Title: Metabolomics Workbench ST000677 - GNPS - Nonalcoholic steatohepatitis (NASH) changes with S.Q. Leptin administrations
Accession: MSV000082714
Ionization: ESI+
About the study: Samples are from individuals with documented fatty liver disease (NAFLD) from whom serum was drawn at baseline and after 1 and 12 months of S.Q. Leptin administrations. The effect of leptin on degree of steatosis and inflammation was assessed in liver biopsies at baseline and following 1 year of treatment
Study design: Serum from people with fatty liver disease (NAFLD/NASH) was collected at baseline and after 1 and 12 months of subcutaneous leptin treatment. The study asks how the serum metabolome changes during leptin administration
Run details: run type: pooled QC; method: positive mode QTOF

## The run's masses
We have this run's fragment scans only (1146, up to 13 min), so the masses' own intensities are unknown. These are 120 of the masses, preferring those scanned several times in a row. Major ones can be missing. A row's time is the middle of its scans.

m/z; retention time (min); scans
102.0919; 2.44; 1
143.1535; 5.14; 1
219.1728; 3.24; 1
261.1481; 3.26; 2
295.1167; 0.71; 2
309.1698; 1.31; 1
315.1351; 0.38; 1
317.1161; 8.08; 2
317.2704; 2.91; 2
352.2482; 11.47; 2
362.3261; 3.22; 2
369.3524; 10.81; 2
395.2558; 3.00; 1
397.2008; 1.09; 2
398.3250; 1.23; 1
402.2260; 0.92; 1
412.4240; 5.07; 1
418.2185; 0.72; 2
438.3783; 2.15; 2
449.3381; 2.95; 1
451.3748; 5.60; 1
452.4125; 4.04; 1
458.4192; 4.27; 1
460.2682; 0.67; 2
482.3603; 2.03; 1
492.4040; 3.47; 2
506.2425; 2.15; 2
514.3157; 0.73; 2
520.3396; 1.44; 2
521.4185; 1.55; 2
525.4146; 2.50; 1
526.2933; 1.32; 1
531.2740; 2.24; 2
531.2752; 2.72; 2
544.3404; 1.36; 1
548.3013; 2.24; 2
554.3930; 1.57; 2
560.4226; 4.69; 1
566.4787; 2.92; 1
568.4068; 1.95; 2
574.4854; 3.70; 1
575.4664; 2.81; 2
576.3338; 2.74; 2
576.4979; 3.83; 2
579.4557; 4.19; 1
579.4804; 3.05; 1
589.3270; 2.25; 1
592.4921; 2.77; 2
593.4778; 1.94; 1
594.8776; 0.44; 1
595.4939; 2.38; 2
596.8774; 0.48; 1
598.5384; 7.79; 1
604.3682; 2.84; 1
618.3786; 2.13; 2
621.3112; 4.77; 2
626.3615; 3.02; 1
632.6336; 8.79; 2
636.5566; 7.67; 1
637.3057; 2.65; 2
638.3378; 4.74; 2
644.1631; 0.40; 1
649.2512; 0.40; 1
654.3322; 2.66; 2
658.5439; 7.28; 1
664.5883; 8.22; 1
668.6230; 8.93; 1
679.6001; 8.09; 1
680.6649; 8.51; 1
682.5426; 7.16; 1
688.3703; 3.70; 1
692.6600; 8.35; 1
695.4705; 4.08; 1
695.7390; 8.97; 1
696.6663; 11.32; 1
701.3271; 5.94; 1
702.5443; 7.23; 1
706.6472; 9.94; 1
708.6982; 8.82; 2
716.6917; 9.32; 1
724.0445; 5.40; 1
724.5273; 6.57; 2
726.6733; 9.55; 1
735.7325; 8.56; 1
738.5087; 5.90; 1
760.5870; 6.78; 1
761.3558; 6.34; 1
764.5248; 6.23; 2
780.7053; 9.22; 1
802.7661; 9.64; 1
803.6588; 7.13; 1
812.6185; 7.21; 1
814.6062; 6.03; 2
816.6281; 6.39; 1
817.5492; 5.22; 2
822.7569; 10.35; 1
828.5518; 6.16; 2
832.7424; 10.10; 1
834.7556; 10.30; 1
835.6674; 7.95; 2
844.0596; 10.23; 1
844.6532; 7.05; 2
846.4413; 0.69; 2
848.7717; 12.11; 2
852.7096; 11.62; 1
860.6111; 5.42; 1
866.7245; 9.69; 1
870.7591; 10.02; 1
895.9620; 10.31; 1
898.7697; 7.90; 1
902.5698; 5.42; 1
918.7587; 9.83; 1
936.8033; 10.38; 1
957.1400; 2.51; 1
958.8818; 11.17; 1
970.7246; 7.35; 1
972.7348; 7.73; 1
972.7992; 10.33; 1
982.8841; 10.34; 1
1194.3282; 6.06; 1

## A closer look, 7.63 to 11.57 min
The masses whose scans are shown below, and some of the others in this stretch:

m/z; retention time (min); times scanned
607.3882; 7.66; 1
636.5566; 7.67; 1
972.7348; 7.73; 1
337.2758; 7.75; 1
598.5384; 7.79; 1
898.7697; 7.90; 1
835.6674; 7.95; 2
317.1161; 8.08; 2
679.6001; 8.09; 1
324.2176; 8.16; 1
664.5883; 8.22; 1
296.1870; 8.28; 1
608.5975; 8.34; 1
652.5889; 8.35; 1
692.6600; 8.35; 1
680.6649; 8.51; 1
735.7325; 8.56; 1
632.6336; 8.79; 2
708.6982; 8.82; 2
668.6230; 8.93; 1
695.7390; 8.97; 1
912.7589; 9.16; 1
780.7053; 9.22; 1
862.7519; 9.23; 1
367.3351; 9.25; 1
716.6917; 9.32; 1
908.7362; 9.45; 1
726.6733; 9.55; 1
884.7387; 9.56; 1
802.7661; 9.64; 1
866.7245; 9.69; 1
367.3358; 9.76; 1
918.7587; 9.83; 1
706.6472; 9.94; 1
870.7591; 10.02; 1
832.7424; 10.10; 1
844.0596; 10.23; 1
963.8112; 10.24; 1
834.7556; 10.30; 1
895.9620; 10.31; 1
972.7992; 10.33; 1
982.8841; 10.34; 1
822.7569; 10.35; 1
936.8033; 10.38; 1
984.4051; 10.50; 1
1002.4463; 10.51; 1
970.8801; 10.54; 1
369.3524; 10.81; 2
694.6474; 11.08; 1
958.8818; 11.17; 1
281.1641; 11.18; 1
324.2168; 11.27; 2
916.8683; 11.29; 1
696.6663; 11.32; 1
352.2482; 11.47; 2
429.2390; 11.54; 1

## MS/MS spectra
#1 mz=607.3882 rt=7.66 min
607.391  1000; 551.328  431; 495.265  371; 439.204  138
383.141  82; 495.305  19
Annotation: Ion C38H56O4P+, likely [M+H]+ of C38H55O4P; structure open.
Possible structures for C38H55O4P [M+H]+ (probability):
  CC(C)(C)c1ccc(OP(=O)(Oc2ccc(C(C)(C)C)cc2C(C)(C)C)Oc2ccc(C(C)(C)C)cc2C(C)(C)C)cc1 (in silico), p=0.16
  (2-tert-butylphenyl) bis(2,4-ditert-butylphenyl) phosphate, CC(C)(C)c1ccc(OP(=O)(Oc2ccccc2C(C)(C)C)Oc2ccc(C(C)(C)C)cc2C(C)(C)C)c(C(C)(C)C)c1, p=0.04
  other, p=0.80

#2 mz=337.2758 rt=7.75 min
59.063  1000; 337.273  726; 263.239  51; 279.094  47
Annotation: Ion formula probably C21H37O3+.

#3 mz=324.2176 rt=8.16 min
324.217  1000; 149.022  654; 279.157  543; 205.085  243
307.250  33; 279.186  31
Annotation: Ion formula probably C18H30NO4+. This spectrum alone may not be enough to confirm it.

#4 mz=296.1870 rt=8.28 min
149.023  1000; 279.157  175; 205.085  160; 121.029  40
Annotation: Likely Dibutyl phthalate, CCCCOC(=O)c1ccccc1C(=O)OCCCC or a close isomer (C16H22O4, [M+NH4]+).
Possible structures for C16H22O4 [M+NH4]+ (probability):
  Dibutyl phthalate, CCCCOC(=O)c1ccccc1C(=O)OCCCC, p=0.45
  Diisobutyl phthalate, CC(C)COC(=O)c1ccccc1C(=O)OCC(C)C, p=0.03
  other, p=0.52

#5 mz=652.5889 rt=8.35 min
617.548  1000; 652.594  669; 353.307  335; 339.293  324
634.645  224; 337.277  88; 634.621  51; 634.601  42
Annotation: Candidate ion formulas, none certain: C40H78NO5+, score 0.58. Mass differences fit H2O + NH3 to 617.548.

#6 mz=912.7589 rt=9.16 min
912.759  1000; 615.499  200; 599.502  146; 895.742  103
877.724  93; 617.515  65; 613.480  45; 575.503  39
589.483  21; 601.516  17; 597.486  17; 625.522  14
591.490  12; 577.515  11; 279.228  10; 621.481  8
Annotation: Ion formula probably C57H102NO7+.

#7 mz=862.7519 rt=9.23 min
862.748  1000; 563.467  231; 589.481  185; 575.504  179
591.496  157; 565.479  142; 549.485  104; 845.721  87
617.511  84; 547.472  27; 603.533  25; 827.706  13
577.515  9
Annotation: Ion C53H100NO7+, likely [M+NH4]+ of C53H96O7; structure open.

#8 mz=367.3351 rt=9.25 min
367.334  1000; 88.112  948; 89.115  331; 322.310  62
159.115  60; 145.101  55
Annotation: By mass alone: 145.101 C11H13+, 88.112 C5H14N+.

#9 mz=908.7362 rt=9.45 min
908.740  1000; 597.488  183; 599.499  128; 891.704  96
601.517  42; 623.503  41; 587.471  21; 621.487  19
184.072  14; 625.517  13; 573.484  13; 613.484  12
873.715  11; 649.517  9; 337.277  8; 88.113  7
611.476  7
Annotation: Ion C57H98NO7+, likely [M+NH4]+ of C57H94O7; structure open. Likely class: Glycerolipids.

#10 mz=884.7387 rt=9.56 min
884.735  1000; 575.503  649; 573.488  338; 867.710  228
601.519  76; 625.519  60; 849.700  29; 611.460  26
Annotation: Ion formula probably C55H98NO7+.

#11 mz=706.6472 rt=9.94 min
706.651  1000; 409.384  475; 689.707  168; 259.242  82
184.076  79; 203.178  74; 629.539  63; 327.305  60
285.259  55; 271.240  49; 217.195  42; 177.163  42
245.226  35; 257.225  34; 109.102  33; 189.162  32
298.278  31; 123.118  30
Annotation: Ion C48H84NO2+, likely [M+NH4]+ of C48H80O2; structure open.

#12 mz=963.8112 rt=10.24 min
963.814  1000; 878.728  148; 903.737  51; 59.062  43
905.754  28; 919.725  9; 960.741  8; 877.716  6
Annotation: Ion formula probably C61H107N2O6+. Another ion of the same compound would help confirm this.

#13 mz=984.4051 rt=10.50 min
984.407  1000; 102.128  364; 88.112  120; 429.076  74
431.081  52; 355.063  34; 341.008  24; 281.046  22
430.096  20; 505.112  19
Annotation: By mass alone: 102.128 C6H16N+, 88.112 C5H14N+.

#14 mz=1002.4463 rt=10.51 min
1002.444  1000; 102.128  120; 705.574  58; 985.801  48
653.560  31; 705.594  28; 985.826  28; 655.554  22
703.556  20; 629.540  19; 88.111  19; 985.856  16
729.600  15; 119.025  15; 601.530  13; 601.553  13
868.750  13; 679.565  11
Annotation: By mass alone: 102.128 C6H16N+, 88.111 C5H14N+.

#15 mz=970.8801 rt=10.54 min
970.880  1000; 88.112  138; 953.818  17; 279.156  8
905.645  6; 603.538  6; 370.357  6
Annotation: Ion formula probably C62H116NO6+.

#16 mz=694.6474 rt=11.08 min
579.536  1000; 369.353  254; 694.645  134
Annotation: Ion formula probably C47H84NO2+.

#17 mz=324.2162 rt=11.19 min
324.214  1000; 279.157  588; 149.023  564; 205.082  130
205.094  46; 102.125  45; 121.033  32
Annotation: Candidate ion formulas, none certain: C18H30NO4+, score 0.40. Mass differences fit C2H7N to 279.157.

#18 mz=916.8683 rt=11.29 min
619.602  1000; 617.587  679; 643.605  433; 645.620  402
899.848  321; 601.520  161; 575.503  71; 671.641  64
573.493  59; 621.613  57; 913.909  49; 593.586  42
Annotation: Ion formula probably C59H114NO5+.

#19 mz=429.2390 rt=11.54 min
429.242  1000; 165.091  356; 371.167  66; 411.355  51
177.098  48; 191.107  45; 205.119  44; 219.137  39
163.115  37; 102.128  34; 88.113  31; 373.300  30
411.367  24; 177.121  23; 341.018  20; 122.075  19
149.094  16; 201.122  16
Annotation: By mass alone: 102.128 C6H16N+, 88.113 C5H14N+.

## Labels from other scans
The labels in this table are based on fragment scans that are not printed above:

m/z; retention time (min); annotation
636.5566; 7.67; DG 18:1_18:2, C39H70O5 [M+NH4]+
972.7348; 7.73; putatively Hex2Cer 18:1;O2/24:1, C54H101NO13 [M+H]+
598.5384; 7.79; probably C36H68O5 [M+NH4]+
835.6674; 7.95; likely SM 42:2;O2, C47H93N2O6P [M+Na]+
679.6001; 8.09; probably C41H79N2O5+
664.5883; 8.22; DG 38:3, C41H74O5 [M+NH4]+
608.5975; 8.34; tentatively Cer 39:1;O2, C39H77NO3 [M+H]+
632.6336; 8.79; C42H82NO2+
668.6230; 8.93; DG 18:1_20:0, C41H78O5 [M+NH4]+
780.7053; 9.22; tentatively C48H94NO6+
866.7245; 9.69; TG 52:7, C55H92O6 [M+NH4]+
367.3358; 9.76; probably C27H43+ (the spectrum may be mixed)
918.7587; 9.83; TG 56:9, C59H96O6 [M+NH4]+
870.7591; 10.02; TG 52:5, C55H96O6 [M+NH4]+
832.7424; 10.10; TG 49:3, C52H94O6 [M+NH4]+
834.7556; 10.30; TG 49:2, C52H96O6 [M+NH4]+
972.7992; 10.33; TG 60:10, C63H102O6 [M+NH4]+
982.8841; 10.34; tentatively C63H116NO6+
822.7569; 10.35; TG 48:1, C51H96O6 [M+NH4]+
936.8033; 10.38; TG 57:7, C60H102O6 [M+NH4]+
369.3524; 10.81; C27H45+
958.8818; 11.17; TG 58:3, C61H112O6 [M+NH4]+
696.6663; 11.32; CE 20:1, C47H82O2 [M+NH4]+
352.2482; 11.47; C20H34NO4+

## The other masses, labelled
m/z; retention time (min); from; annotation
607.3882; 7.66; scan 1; probably C38H55O4P [M+H]+
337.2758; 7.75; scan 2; tentatively C21H37O3+
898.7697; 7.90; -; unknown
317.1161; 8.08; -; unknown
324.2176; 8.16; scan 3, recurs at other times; tentatively C18H30NO4+ (perhaps background, or a peak's tail)
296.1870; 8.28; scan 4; likely Dibutyl phthalate or an isomer, C16H22O4 [M+NH4]+, usually a lab contaminant
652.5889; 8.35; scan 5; unknown
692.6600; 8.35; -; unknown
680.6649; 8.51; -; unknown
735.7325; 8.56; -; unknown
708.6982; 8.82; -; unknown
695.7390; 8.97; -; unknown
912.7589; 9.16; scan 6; tentatively C57H102NO7+
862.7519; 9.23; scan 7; probably C53H96O7 [M+NH4]+
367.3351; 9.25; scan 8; unknown
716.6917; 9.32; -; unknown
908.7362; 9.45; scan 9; probably C57H94O7 [M+NH4]+
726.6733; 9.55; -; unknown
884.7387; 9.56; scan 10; tentatively C55H98NO7+
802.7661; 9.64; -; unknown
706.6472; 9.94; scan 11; probably C48H80O2 [M+NH4]+
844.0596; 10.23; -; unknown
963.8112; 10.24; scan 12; tentatively C61H107N2O6+
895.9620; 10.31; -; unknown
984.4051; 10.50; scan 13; unknown
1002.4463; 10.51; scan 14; unknown
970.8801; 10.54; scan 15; tentatively C62H116NO6+
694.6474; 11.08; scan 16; tentatively C47H84NO2+
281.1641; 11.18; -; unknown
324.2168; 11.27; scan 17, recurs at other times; unknown (perhaps background, or a peak's tail)
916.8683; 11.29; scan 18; tentatively C59H114NO5+
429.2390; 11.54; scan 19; unknown